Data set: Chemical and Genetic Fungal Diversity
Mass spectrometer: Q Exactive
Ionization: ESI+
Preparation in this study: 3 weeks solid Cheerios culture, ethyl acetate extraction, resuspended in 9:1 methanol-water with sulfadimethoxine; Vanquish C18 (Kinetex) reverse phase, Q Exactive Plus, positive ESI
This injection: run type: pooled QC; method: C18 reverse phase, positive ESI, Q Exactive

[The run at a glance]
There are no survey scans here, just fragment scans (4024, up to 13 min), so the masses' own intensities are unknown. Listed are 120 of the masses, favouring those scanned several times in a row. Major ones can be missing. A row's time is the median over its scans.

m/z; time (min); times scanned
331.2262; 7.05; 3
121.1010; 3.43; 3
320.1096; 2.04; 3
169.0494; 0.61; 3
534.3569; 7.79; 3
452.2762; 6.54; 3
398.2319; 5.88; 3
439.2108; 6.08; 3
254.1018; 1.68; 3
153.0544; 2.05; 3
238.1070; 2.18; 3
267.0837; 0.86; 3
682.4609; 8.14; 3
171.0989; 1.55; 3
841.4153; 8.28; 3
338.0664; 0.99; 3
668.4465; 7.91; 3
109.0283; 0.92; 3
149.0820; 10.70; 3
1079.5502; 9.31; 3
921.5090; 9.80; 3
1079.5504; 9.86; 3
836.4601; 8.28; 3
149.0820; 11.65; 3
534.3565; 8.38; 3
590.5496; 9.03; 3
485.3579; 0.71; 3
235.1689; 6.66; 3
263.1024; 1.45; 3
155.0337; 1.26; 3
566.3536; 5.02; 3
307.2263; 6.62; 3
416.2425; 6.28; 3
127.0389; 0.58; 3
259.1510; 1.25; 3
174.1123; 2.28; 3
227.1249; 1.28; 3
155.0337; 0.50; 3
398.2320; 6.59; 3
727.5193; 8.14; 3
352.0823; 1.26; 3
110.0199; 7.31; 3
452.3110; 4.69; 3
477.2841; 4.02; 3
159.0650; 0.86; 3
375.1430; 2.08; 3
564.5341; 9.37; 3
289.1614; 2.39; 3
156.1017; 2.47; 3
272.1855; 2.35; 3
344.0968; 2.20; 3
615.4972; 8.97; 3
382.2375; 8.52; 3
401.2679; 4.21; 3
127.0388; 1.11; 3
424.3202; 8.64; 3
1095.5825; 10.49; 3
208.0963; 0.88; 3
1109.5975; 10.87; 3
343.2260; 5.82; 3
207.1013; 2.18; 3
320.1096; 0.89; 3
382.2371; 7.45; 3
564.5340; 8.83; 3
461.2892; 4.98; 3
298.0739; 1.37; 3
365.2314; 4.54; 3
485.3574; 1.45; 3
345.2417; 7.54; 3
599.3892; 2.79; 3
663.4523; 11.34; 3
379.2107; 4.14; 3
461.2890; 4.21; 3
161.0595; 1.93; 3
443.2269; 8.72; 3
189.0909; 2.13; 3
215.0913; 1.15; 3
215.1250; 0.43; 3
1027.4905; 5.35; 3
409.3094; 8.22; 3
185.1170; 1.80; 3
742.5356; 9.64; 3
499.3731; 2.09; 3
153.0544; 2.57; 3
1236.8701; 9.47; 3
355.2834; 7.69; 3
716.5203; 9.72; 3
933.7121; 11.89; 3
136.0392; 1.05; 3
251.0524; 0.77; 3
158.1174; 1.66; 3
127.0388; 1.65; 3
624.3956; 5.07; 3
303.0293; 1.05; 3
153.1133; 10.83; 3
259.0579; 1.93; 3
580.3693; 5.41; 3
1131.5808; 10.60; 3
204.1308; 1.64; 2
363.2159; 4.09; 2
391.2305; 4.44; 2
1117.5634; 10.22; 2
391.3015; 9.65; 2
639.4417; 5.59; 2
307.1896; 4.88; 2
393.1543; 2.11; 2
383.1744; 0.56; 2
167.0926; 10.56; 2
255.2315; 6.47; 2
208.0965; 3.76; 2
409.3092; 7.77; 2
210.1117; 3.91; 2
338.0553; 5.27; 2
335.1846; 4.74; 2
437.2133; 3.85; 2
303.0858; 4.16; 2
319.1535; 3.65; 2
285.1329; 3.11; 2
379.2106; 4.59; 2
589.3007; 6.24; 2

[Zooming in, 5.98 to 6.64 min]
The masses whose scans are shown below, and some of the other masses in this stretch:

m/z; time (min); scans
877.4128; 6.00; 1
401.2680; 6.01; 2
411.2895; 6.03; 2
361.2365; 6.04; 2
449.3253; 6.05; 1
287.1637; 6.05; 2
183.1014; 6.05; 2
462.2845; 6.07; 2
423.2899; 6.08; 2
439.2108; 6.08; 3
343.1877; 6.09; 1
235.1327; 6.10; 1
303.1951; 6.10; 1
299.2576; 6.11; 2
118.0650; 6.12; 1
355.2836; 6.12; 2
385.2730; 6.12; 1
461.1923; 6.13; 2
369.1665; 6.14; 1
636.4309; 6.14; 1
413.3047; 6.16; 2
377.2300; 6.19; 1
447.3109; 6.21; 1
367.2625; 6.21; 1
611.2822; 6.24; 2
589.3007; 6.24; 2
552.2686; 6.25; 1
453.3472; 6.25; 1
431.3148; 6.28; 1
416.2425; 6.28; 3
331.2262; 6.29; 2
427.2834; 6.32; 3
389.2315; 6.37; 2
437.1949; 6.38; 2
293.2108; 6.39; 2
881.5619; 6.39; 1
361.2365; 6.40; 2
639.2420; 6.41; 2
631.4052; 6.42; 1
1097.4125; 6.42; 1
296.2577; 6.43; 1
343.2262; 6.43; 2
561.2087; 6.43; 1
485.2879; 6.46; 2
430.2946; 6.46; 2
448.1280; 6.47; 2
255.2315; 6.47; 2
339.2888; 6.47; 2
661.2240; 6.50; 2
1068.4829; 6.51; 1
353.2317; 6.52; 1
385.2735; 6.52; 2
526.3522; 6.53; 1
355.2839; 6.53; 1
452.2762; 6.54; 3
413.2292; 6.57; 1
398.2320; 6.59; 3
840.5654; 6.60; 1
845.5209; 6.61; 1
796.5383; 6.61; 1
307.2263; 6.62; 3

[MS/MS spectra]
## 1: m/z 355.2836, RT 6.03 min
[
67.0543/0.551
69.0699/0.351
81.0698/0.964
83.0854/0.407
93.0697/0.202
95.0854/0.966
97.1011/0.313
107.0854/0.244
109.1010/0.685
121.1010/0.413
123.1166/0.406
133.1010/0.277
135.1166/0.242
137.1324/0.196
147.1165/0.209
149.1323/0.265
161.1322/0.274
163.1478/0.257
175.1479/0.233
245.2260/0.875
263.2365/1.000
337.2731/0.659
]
C21H39O4+; most likely C21H38O4 as [M+H]+. No structure assigned.
Fragment ions: m/z 67.0543 C5H7+; m/z 69.0699 C5H9+; m/z 81.0698 C6H9+; m/z 83.0854 C6H11+; m/z 93.0697 C7H9+; m/z 95.0854 C7H11+; m/z 97.1011 C7H13+; m/z 107.0854 C8H11+; m/z 109.1010 C8H13+; m/z 121.1010 C9H13+; m/z 123.1166 C9H15+; m/z 133.1010 C10H13+; m/z 135.1166 C10H15+; m/z 137.1324 C10H17+; m/z 147.1165 C11H15+; m/z 149.1323 C11H17+; m/z 161.1322 C12H17+; m/z 163.1478 C12H19+; m/z 175.1479 C13H19+; m/z 245.2260 C18H29+; m/z 263.2365 C18H31O+; m/z 337.2731 C21H37O3+

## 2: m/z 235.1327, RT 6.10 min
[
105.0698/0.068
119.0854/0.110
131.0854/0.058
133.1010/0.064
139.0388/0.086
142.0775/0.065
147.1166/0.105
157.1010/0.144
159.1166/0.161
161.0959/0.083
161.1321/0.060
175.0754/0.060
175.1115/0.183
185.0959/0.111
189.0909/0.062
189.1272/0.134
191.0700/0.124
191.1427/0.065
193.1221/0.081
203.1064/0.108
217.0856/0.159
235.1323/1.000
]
C14H19O3+; most likely C14H18O3 as [M+H]+. No structure assigned. Class: Pyrans.
Possible structures for C14H18O3 [M+H]+ (probability): Phomenin B, CC=C(C)C=C(C)c1cc(OC)c(C)c(=O)o1 (0.28); CC=C(C)C=C(C)c1oc(=O)cc(OC)c1C (0.14); CCC=C(C)C=Cc1cc(OC)c(C)c(=O)o1 (0.04); none of these (0.54)
Fragment ions: m/z 105.0698 C8H9+; m/z 119.0854 C9H11+; m/z 131.0854 C10H11+; m/z 133.1010 C10H13+; m/z 139.0388 C7H7O3+; m/z 142.0775 C11H10+•; m/z 147.1166 C11H15+; m/z 157.1010 C12H13+; m/z 159.1166 C12H15+; m/z 161.0959 C11H13O+; m/z 161.1321 C12H17+; m/z 175.0754 C11H11O2+; m/z 175.1115 C12H15O+; m/z 185.0959 C13H13O+; m/z 189.0909 C12H13O2+; m/z 189.1272 C13H17O+; m/z 191.0700 C11H11O3+; m/z 191.1427 C13H19O+; m/z 193.1221 C12H17O2+; m/z 203.1064 C13H15O2+; m/z 235.1323 C14H19O3+ precursor

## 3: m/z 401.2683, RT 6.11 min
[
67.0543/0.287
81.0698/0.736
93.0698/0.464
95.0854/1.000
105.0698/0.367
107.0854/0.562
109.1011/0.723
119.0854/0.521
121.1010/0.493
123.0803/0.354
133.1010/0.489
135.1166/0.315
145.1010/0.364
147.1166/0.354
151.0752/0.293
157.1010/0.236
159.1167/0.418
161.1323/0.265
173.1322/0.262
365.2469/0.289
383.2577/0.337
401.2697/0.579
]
Composition C25H37O4+; not identified further.
Fragment ions: m/z 67.0543 C5H7+; m/z 81.0698 C6H9+; m/z 93.0698 C7H9+; m/z 95.0854 C7H11+; m/z 105.0698 C8H9+; m/z 107.0854 C8H11+; m/z 109.1011 C8H13+; m/z 119.0854 C9H11+; m/z 121.1010 C9H13+; m/z 123.0803 C8H11O+; m/z 133.1010 C10H13+; m/z 135.1166 C10H15+; m/z 145.1010 C11H13+; m/z 147.1166 C11H15+; m/z 151.0752 C9H11O2+; m/z 157.1010 C12H13+; m/z 159.1167 C12H15+; m/z 161.1323 C12H17+; m/z 173.1322 C13H17+; m/z 365.2469 C25H33O2+; m/z 383.2577 C25H35O3+; m/z 401.2697 C25H37O4+ precursor

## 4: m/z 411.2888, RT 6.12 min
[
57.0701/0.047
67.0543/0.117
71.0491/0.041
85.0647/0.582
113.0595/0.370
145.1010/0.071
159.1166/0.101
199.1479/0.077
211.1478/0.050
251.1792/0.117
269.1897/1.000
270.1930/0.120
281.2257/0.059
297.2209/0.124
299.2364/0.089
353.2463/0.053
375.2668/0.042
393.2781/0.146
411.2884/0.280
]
Composition C27H39O3+; not identified further. Class: Steroids and steroid derivatives.
Fragment ions: m/z 57.0701 C4H9+; m/z 67.0543 C5H7+; m/z 71.0491 C4H7O+; m/z 85.0647 C5H9O+; m/z 113.0595 C6H9O2+; m/z 145.1010 C11H13+; m/z 159.1166 C12H15+; m/z 199.1479 C15H19+; m/z 211.1478 C16H19+; m/z 251.1792 C19H23+; m/z 269.1897 C19H25O+; m/z 281.2257 C21H29+; m/z 297.2209 C21H29O+; m/z 299.2364 C21H31O+; m/z 353.2463 C24H33O2+; m/z 375.2668 C27H35O+; m/z 393.2781 C27H37O2+; m/z 411.2884 C27H39O3+ precursor

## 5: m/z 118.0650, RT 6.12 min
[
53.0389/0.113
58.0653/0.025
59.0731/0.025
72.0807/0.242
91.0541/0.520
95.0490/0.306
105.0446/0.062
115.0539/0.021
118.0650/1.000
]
Composition C8H8N+; not identified further.
Fragment ions: m/z 53.0389 C4H5+; m/z 91.0541 C7H7+; m/z 118.0650 C8H8N+ precursor

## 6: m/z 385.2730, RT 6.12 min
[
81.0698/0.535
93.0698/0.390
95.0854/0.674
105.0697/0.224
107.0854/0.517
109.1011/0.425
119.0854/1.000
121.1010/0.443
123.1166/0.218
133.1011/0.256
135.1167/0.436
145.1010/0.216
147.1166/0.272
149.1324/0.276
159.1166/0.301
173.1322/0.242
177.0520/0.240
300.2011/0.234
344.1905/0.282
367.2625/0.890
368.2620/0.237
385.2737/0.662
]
Composition C25H37O3+; not identified further.
Fragment ions: m/z 81.0698 C6H9+; m/z 93.0698 C7H9+; m/z 95.0854 C7H11+; m/z 105.0697 C8H9+; m/z 107.0854 C8H11+; m/z 109.1011 C8H13+; m/z 119.0854 C9H11+; m/z 121.1010 C9H13+; m/z 123.1166 C9H15+; m/z 133.1011 C10H13+; m/z 135.1167 C10H15+; m/z 145.1010 C11H13+; m/z 147.1166 C11H15+; m/z 149.1324 C11H17+; m/z 159.1166 C12H15+; m/z 173.1322 C13H17+; m/z 367.2625 C25H35O2+; m/z 385.2737 C25H37O3+ precursor

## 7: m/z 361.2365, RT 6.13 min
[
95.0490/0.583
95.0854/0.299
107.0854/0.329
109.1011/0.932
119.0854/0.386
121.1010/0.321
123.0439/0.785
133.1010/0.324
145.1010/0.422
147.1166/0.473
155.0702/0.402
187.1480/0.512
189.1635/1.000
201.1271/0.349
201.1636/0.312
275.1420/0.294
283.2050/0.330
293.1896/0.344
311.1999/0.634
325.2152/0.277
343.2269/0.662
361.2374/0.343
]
Composition C22H33O4+; not identified further. Class: Prenol lipids.
Fragment ions: m/z 95.0490 C6H7O+; m/z 95.0854 C7H11+; m/z 107.0854 C8H11+; m/z 109.1011 C8H13+; m/z 119.0854 C9H11+; m/z 121.1010 C9H13+; m/z 123.0439 C7H7O2+; m/z 133.1010 C10H13+; m/z 145.1010 C11H13+; m/z 147.1166 C11H15+; m/z 155.0702 C8H11O3+; m/z 187.1480 C14H19+; m/z 189.1635 C14H21+; m/z 201.1271 C14H17O+; m/z 201.1636 C15H21+; m/z 283.2050 C20H27O+; m/z 293.1896 C21H25O+; m/z 311.1999 C21H27O2+; m/z 325.2152 C22H29O2+; m/z 343.2269 C22H31O3+; m/z 361.2374 C22H33O4+ precursor

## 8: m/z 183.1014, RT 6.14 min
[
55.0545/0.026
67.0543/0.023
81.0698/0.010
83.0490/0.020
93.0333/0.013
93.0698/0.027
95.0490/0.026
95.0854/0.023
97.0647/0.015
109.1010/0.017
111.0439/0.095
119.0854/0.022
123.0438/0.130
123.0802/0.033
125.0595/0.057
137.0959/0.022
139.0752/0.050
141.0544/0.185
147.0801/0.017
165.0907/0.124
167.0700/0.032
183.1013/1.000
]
C10H15O3+; most likely C10H14O3 as [M+H]+. No structure assigned.
Fragment ions: m/z 55.0545 C4H7+; m/z 67.0543 C5H7+; m/z 81.0698 C6H9+; m/z 83.0490 C5H7O+; m/z 93.0333 C6H5O+; m/z 93.0698 C7H9+; m/z 95.0490 C6H7O+; m/z 95.0854 C7H11+; m/z 97.0647 C6H9O+; m/z 109.1010 C8H13+; m/z 111.0439 C6H7O2+; m/z 119.0854 C9H11+; m/z 123.0438 C7H7O2+; m/z 123.0802 C8H11O+; m/z 125.0595 C7H9O2+; m/z 137.0959 C9H13O+; m/z 139.0752 C8H11O2+; m/z 141.0544 C7H9O3+; m/z 147.0801 C10H11O+; m/z 165.0907 C10H13O2+; m/z 167.0700 C9H11O3+; m/z 183.1013 C10H15O3+ precursor

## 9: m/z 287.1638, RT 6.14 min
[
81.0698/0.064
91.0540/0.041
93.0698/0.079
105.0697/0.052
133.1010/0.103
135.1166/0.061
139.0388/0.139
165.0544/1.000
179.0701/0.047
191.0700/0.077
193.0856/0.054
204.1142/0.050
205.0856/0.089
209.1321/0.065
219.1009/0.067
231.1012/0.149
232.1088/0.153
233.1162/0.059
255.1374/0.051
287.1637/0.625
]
Composition C18H23O3+; not identified further.
Fragment ions: m/z 81.0698 C6H9+; m/z 91.0540 C7H7+; m/z 93.0698 C7H9+; m/z 105.0697 C8H9+; m/z 133.1010 C10H13+; m/z 135.1166 C10H15+; m/z 139.0388 C7H7O3+; m/z 165.0544 C9H9O3+; m/z 179.0701 C10H11O3+; m/z 191.0700 C11H11O3+; m/z 193.0856 C11H13O3+; m/z 205.0856 C12H13O3+; m/z 209.1321 C16H17+; m/z 219.1009 C13H15O3+; m/z 231.1012 C14H15O3+; m/z 232.1088 C14H16O3+•; m/z 233.1162 C14H17O3+; m/z 255.1374 C17H19O2+; m/z 287.1637 C18H23O3+ precursor

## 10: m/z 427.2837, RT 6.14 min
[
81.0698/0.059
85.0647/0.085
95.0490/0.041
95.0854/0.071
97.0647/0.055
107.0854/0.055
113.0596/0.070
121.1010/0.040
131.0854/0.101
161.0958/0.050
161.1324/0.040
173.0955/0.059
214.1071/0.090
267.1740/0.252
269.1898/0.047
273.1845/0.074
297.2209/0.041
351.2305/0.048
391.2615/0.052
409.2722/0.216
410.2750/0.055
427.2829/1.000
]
Composition C27H39O4+; not identified further. Class: Steroids and steroid derivatives.
Fragment ions: m/z 81.0698 C6H9+; m/z 85.0647 C5H9O+; m/z 95.0490 C6H7O+; m/z 95.0854 C7H11+; m/z 97.0647 C6H9O+; m/z 107.0854 C8H11+; m/z 113.0596 C6H9O2+; m/z 121.1010 C9H13+; m/z 131.0854 C10H11+; m/z 161.0958 C11H13O+; m/z 161.1324 C12H17+; m/z 173.0955 C12H13O+; m/z 267.1740 C19H23O+; m/z 269.1898 C19H25O+; m/z 273.1845 C18H25O2+; m/z 297.2209 C21H29O+; m/z 351.2305 C24H31O2+; m/z 391.2615 C27H35O2+; m/z 409.2722 C27H37O3+; m/z 427.2829 C27H39O4+ precursor

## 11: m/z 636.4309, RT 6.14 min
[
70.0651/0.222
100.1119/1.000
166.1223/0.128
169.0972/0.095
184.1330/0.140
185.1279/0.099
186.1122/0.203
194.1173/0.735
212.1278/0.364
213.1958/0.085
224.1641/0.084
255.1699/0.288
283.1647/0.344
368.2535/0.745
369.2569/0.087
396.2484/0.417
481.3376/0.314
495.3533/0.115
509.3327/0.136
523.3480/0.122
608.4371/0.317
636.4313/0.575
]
C33H58N5O7+; most likely C33H57N5O7 as [M+H]+. No structure assigned. Class: Peptidomimetics.
Fragment ions: m/z 70.0651 C4H8N+; m/z 100.1119 C6H14N+; m/z 166.1223 C10H16NO+; m/z 169.0972 C8H13N2O2+; m/z 184.1330 C10H18NO2+; m/z 185.1279 C9H17N2O2+; m/z 186.1122 C9H16NO3+; m/z 194.1173 C11H16NO2+; m/z 212.1278 C11H18NO3+; m/z 213.1958 C12H25N2O+; m/z 224.1641 C13H22NO2+; m/z 255.1699 C13H23N2O3+; m/z 283.1647 C14H23N2O4+; m/z 368.2535 C19H34N3O4+; m/z 396.2484 C20H34N3O5+; m/z 481.3376 C25H45N4O5+; m/z 495.3533 C26H47N4O5+; m/z 509.3327 C26H45N4O6+; m/z 523.3480 C27H47N4O6+; m/z 608.4371 C32H58N5O6+; m/z 636.4313 C33H58N5O7+ precursor

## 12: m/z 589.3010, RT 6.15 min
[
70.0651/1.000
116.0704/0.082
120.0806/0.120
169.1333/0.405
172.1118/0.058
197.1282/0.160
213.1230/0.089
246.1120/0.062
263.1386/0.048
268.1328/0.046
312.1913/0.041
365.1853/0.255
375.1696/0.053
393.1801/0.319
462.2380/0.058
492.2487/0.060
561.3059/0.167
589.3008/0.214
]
C33H41N4O6+; most likely C33H40N4O6 as [M+H]+. No structure assigned. Class: Peptidomimetics.
Possible structures for C33H40N4O6 [M+H]+ (probability): CC(C)C1NC(=O)C2CCCN2C(=O)C(Cc2ccccc2)NC(=O)C(Cc2ccccc2)OC(=O)C2CCCN2C1=O (in silico) (0.21); none of these (0.79)
Fragment ions: m/z 70.0651 C4H8N+; m/z 116.0704 C5H10NO2+; m/z 120.0806 C8H10N+; m/z 169.1333 C9H17N2O+; m/z 172.1118 C12H14N+; m/z 197.1282 C10H17N2O2+; m/z 213.1230 C10H17N2O3+; m/z 246.1120 C14H16NO3+; m/z 263.1386 C14H19N2O3+; m/z 268.1328 C17H18NO2+; m/z 312.1913 C15H26N3O4+; m/z 365.1853 C22H25N2O3+; m/z 375.1696 C23H23N2O3+; m/z 393.1801 C23H25N2O4+; m/z 462.2380 C27H32N3O4+; m/z 492.2487 C28H34N3O5+; m/z 561.3059 C32H41N4O5+; m/z 589.3008 C33H41N4O6+ precursor

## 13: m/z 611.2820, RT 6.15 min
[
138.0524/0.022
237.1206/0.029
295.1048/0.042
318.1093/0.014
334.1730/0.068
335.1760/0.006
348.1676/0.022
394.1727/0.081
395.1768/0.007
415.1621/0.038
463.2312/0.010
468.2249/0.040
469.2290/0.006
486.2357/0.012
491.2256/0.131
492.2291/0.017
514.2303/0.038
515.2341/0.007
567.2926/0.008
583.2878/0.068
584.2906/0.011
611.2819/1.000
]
Elutes with scan 12, and the two masses fit one molecule, C33H40N4O6, as [M+H]+ there and [M+Na]+ here. That would make the ion C33H40N4NaO6+.
Possible structures for C33H40N4O6 [M+Na]+ (probability): CC(C)C1NC(=O)C2CCCN2C(=O)C(Cc2ccccc2)NC(=O)C(Cc2ccccc2)OC(=O)C2CCCN2C1=O (in silico) (0.13); none of these (0.87)
Fragment ions: m/z 138.0524 C5H9NNaO2+; m/z 237.1206 C10H18N2NaO3+; m/z 295.1048 C15H16N2NaO3+; m/z 318.1093 C18H17NNaO3+; m/z 334.1730 C15H25N3NaO4+; m/z 348.1676 C19H23N3NaO2+; m/z 394.1727 C20H25N3NaO4+; m/z 463.2312 C24H32N4NaO4+; m/z 468.2249 C27H31N3NaO3+; m/z 486.2357 C27H33N3NaO4+; m/z 491.2256 C25H32N4NaO5+; m/z 514.2303 C28H33N3NaO5+; m/z 567.2926 C32H40N4NaO4+; m/z 583.2878 C32H40N4NaO5+; m/z 611.2819 C33H40N4NaO6+ precursor

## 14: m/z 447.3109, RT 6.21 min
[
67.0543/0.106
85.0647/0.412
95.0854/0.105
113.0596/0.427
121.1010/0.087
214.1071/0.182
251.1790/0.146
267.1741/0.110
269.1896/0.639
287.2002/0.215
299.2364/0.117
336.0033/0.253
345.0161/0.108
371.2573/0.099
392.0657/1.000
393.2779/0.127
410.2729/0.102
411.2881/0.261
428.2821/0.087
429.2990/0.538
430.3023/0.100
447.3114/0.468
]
Composition C27H43O5+; not identified further. Class: Steroids and steroid derivatives.
Fragment ions: m/z 67.0543 C5H7+; m/z 85.0647 C5H9O+; m/z 95.0854 C7H11+; m/z 113.0596 C6H9O2+; m/z 121.1010 C9H13+; m/z 269.1896 C19H25O+; m/z 287.2002 C19H27O2+; m/z 299.2364 C21H31O+; m/z 371.2573 C24H35O3+; m/z 393.2779 C27H37O2+; m/z 411.2881 C27H39O3+; m/z 429.2990 C27H41O4+; m/z 447.3114 C27H43O5+ precursor

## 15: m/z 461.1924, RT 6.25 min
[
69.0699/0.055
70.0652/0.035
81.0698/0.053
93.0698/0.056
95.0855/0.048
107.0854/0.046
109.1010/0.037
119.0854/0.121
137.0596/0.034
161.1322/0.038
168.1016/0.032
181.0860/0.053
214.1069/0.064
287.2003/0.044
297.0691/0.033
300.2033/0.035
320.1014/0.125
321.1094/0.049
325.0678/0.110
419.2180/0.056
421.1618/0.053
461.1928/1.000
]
By mass alone: 161.1322 C12H17+, 119.0854 C9H11+, 109.1010 C8H13+, 107.0854 C8H11+, 95.0855 C7H11+, 93.0698 C7H9+, 81.0698 C6H9+, 70.0652 C4H8N+, 69.0699 C5H9+. Formula: undetermined. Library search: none.

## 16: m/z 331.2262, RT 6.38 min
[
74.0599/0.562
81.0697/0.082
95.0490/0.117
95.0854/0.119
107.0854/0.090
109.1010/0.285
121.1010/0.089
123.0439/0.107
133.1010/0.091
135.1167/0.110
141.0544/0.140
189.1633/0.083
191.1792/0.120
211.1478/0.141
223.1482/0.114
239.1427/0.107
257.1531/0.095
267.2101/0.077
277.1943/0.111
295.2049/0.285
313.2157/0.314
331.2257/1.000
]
Composition C21H31O3+; not identified further. Class: Prenol lipids.
Fragment ions: m/z 81.0697 C6H9+; m/z 95.0490 C6H7O+; m/z 95.0854 C7H11+; m/z 107.0854 C8H11+; m/z 109.1010 C8H13+; m/z 121.1010 C9H13+; m/z 123.0439 C7H7O2+; m/z 133.1010 C10H13+; m/z 135.1167 C10H15+; m/z 141.0544 C7H9O3+; m/z 189.1633 C14H21+; m/z 191.1792 C14H23+; m/z 211.1478 C16H19+; m/z 257.1531 C17H21O2+; m/z 267.2101 C20H27+; m/z 277.1943 C21H25+; m/z 295.2049 C21H27O+; m/z 313.2157 C21H29O2+; m/z 331.2257 C21H31O3+ precursor

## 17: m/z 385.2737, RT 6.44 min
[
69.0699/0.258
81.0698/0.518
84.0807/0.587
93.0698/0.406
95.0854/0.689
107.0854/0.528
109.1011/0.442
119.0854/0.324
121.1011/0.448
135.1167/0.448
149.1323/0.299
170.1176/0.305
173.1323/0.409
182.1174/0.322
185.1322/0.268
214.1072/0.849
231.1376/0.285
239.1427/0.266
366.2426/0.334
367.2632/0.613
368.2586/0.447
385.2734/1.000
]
Mass differences fit H2O to 367.2632. By mass alone: 173.1323 C13H17+, 170.1176 C9H16NO2+, 149.1323 C11H17+, 135.1167 C10H15+, 121.1011 C9H13+, 119.0854 C9H11+, 109.1011 C8H13+, 107.0854 C8H11+, 95.0854 C7H11+, 93.0698 C7H9+, 84.0807 C5H10N+, 81.0698 C6H9+, 69.0699 C5H9+. Formula: undetermined. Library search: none.

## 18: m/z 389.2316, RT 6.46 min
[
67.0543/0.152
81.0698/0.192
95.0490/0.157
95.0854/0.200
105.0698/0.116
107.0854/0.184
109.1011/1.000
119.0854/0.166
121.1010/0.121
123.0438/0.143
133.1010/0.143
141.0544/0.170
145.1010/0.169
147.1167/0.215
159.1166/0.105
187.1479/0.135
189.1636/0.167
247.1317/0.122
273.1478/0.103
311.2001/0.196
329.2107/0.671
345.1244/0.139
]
C23H33O5+; most likely C23H32O5 as [M+H]+. No structure assigned. Class: Prenol lipids.
Possible structures for C23H32O5 [M+H]+ (probability): Tricycloalternarene b, CC(=O)OCC(C)=CCCC(C)C1=CCC2(C)OC3=C(CC12)C(=O)C(O)CC3 (0.11); CC(=O)OC(C)(C)C=CCC(C)C1=CCC2(C)OC3=C(CC12)C(=O)C(O)CC3 (in silico) (0.04); CC(=O)OCC(C)=CCCC(C)C1=CCC2(C)OC3=C(CC12)C(=O)CCC3O (in silico) (0.04); none of these (0.81)
Fragment ions: m/z 67.0543 C5H7+; m/z 81.0698 C6H9+; m/z 95.0490 C6H7O+; m/z 95.0854 C7H11+; m/z 105.0698 C8H9+; m/z 107.0854 C8H11+; m/z 109.1011 C8H13+; m/z 119.0854 C9H11+; m/z 121.1010 C9H13+; m/z 123.0438 C7H7O2+; m/z 133.1010 C10H13+; m/z 141.0544 C7H9O3+; m/z 145.1010 C11H13+; m/z 147.1167 C11H15+; m/z 159.1166 C12H15+; m/z 187.1479 C14H19+; m/z 189.1636 C14H21+; m/z 247.1317 C15H19O3+; m/z 273.1478 C17H21O3+; m/z 311.2001 C21H27O2+; m/z 329.2107 C21H29O3+

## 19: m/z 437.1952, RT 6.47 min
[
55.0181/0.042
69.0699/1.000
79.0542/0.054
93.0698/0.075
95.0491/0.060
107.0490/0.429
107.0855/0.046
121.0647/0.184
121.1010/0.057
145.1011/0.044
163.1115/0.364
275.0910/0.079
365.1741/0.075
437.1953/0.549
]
Ion formula probably C26H29O6+.
Fragment ions: m/z 55.0181 C3H3O+; m/z 69.0699 C5H9+; m/z 79.0542 C6H7+; m/z 93.0698 C7H9+; m/z 95.0491 C6H7O+; m/z 107.0490 C7H7O+; m/z 107.0855 C8H11+; m/z 121.0647 C8H9O+; m/z 121.1010 C9H13+; m/z 145.1011 C11H13+; m/z 163.1115 C11H15O+; m/z 275.0910 C15H15O5+; m/z 365.1741 C23H25O4+; m/z 437.1953 C26H29O6+ precursor

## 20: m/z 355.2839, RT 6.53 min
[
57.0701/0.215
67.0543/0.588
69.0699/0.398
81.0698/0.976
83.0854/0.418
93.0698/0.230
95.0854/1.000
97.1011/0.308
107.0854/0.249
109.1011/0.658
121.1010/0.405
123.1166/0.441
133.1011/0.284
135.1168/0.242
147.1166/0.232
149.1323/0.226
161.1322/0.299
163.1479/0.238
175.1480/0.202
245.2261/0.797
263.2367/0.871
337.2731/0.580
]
C21H39O4+; most likely C21H38O4 as [M+H]+. No structure assigned.
Fragment ions: m/z 57.0701 C4H9+; m/z 67.0543 C5H7+; m/z 69.0699 C5H9+; m/z 81.0698 C6H9+; m/z 83.0854 C6H11+; m/z 93.0698 C7H9+; m/z 95.0854 C7H11+; m/z 97.1011 C7H13+; m/z 107.0854 C8H11+; m/z 109.1011 C8H13+; m/z 121.1010 C9H13+; m/z 123.1166 C9H15+; m/z 133.1011 C10H13+; m/z 135.1168 C10H15+; m/z 147.1166 C11H15+; m/z 149.1323 C11H17+; m/z 161.1322 C12H17+; m/z 163.1479 C12H19+; m/z 175.1480 C13H19+; m/z 245.2261 C18H29+; m/z 263.2367 C18H31O+; m/z 337.2731 C21H37O3+

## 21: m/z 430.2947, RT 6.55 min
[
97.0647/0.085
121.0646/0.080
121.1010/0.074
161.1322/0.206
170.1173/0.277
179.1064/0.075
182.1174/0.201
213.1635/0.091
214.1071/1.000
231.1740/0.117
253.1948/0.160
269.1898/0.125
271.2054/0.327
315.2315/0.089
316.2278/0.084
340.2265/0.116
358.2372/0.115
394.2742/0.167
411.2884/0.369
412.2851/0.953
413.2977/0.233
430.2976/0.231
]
[M+H]+ of C26H39NO4; best candidate, uncertain: CCC(C)c1c(O)c(C(=O)C2C3C(C)CC(C)CC3C=CC2C2(C)OC2C)c(O)n1C.
Possible structures for C26H39NO4 [M+H]+ (probability): CCC(C)c1c(O)c(C(=O)C2C3C(C)CC(C)CC3C=CC2C2(C)OC2C)c(O)n1C (0.55); C=C(C(C)O)C1C=CC2CC(C)CC(C)C2C1C(O)=C1C(=O)C(C(C)CC)N(C)C1=O (0.06); CC1=CC2CC(C)CC(C)C2C(C(=O)C2=C(O)C(C(C)C)N(C)C2=O)C1C1(C)OC1C (0.05); CC(C)CC1C(=O)C(=C(O)C2C3C(C)CC(C)CC3C=CC2C2(C)OC2C)C(=O)N1C (0.03); none of these (0.31)
Fragment ions: m/z 97.0647 C6H9O+; m/z 121.0646 C8H9O+; m/z 121.1010 C9H13+; m/z 161.1322 C12H17+; m/z 170.1173 C9H16NO2+; m/z 179.1064 C11H15O2+; m/z 182.1174 C10H16NO2+; m/z 213.1635 C16H21+; m/z 214.1071 C10H16NO4+; m/z 231.1740 C16H23O+; m/z 253.1948 C19H25+; m/z 269.1898 C19H25O+; m/z 271.2054 C19H27O+; m/z 315.2315 C21H31O2+; m/z 316.2278 C20H30NO2+; m/z 340.2265 C22H30NO2+; m/z 358.2372 C22H32NO3+; m/z 394.2742 C26H36NO2+; m/z 412.2851 C26H38NO3+; m/z 430.2976 C26H40NO4+ precursor

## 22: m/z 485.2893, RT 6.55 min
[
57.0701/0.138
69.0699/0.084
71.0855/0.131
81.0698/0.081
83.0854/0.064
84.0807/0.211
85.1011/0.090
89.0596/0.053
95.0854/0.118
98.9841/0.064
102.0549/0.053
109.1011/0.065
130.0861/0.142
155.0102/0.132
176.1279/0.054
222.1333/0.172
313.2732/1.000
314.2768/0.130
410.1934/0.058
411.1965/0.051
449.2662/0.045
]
By mass alone: 130.0861 C6H12NO2+, 109.1011 C8H13+, 102.0549 C4H8NO2+, 95.0854 C7H11+, 89.0596 C4H9O2+, 85.1011 C6H13+, 84.0807 C5H10N+, 83.0854 C6H11+, 81.0698 C6H9+, 71.0855 C5H11+, 69.0699 C5H9+, 57.0701 C4H9+. Formula: undetermined. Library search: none.

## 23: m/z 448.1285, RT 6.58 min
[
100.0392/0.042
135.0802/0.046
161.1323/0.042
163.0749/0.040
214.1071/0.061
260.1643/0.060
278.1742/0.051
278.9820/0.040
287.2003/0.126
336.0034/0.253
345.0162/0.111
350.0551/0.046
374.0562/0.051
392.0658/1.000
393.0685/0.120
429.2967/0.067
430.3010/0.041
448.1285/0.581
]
Likely metal adduct ion.

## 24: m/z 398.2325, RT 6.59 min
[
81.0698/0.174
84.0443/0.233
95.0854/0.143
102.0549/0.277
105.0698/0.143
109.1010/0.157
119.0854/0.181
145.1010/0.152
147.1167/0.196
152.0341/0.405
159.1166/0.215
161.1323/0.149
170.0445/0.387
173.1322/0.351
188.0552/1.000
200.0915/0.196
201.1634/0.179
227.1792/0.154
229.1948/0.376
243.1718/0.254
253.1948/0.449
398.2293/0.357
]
C24H32NO4+; most likely C24H31NO4 as [M+H]+. No structure assigned. Class: Pyrrolines.
Possible structures for C24H31NO4 [M+H]+ (probability): Altercrasin E, CC=CC1C=C2C=CC3CC(C)CCC3C2(C)C(=O)C12C(=O)NC(C(C)O)C2=O (0.15); CC=CC=CC1C=CC2CC(C)C=CC2C1(C)C(O)=C1C(=O)NC(C(C)O)C1=O (in silico) (0.10); none of these (0.75)
Fragment ions: m/z 81.0698 C6H9+; m/z 84.0443 C4H6NO+; m/z 95.0854 C7H11+; m/z 102.0549 C4H8NO2+; m/z 105.0698 C8H9+; m/z 109.1010 C8H13+; m/z 119.0854 C9H11+; m/z 145.1010 C11H13+; m/z 147.1167 C11H15+; m/z 152.0341 C7H6NO3+; m/z 159.1166 C12H15+; m/z 161.1323 C12H17+; m/z 170.0445 C7H8NO4+; m/z 173.1322 C13H17+; m/z 200.0915 C9H14NO4+; m/z 201.1634 C15H21+; m/z 227.1792 C17H23+; m/z 229.1948 C17H25+; m/z 253.1948 C19H25+; m/z 398.2293 C24H32NO4+ precursor

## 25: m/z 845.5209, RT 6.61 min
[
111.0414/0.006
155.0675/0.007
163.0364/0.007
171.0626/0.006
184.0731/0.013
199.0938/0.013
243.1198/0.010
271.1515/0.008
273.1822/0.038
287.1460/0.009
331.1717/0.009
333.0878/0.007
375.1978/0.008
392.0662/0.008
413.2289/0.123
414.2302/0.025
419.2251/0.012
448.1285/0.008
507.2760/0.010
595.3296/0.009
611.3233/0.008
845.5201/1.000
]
Ion formula probably C42H78NaO15+. This ion alone may not settle the call.
Fragment ions: m/z 111.0414 C4H8NaO2+; m/z 155.0675 C6H12NaO3+; m/z 163.0364 C7H8NaO3+; m/z 171.0626 C6H12NaO4+; m/z 199.0938 C8H16NaO4+; m/z 243.1198 C10H20NaO5+; m/z 271.1515 C12H24NaO5+; m/z 273.1822 C16H26NaO2+; m/z 287.1460 C12H24NaO6+; m/z 331.1717 C14H28NaO7+; m/z 375.1978 C16H32NaO8+; m/z 419.2251 C18H36NaO9+; m/z 507.2760 C22H44NaO11+; m/z 611.3233 C26H52NaO14+; m/z 845.5201 C42H78NaO15+ precursor

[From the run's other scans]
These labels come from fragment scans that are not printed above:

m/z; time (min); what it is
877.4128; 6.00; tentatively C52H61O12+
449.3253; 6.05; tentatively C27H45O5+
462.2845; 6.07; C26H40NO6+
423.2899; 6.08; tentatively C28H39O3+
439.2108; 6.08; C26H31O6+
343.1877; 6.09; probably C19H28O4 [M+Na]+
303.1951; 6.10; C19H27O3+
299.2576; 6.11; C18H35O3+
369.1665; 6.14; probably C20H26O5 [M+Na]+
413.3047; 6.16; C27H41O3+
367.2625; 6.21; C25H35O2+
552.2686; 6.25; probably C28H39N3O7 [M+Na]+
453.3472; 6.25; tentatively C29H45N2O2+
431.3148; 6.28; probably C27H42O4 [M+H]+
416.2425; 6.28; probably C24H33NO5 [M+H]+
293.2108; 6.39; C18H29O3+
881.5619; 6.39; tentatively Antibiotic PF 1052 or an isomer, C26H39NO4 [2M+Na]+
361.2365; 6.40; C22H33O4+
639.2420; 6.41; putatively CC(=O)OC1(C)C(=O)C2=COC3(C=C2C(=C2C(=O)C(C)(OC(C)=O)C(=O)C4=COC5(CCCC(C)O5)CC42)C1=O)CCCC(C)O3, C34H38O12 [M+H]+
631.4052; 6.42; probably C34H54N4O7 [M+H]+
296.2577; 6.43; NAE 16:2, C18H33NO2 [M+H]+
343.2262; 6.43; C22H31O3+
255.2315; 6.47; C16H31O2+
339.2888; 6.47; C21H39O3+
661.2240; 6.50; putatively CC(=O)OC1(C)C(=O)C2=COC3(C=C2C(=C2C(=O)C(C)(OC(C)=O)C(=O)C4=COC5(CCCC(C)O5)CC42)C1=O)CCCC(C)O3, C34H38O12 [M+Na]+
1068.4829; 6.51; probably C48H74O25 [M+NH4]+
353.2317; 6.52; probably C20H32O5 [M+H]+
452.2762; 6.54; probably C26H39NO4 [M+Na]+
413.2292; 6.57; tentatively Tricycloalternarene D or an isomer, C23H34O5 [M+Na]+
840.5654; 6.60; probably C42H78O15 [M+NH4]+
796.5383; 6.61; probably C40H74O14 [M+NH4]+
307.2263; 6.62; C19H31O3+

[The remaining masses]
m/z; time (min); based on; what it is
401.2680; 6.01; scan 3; C25H37O4+
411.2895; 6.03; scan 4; C27H39O3+
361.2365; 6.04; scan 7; C22H33O4+
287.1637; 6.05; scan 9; C18H23O3+
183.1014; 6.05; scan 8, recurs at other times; probably C10H14O3 [M+H]+ (perhaps background, or a peak's tail)
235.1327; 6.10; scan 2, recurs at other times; probably C14H18O3 [M+H]+ (perhaps background, or a peak's tail)
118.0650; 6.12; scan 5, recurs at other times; C8H8N+ (perhaps background, or a peak's tail)
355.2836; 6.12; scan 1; probably C21H38O4 [M+H]+
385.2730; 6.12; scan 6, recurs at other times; C25H37O3+ (perhaps background, or a peak's tail)
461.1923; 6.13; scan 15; unknown
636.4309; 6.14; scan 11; probably C33H57N5O7 [M+H]+
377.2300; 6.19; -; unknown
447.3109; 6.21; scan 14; C27H43O5+
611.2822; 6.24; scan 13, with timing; probably [M+Na]+ of the molecule that gives 589.3007 (C33H40N4O6)
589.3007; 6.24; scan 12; probably C33H40N4O6 [M+H]+
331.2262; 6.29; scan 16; C21H31O3+
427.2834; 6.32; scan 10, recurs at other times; C27H39O4+ (perhaps background, or a peak's tail)
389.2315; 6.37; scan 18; probably C23H32O5 [M+H]+
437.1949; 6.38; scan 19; tentatively C26H29O6+
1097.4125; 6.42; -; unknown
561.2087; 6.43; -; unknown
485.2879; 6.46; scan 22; unknown
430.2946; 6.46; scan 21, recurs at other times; tentatively CCC(C)c1c(O)c(C(=O)C2C3C(C)CC(C)CC3C=CC2C2(C)OC2C)c(O)n1C, C26H39NO4 [M+H]+ (perhaps background, or a peak's tail)
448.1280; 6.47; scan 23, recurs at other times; probably a metal adduct ion (perhaps background, or a peak's tail)
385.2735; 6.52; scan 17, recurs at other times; unknown (perhaps background, or a peak's tail)
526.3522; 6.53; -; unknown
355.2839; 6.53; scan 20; probably C21H38O4 [M+H]+
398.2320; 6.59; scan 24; probably C24H31NO4 [M+H]+
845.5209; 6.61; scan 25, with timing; probably [M+Na]+ of the molecule that gives 840.5654 (C42H78O15)

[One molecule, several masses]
- At 6.24 min, 2 masses probably come from one molecule, C33H40N4O6: 589.3007 [M+H]+ and 611.2822 [M+Na]+.
- At 6.60 min, 2 masses probably come from one molecule, C42H78O15: 840.5654 [M+NH4]+ and 845.5209 [M+Na]+.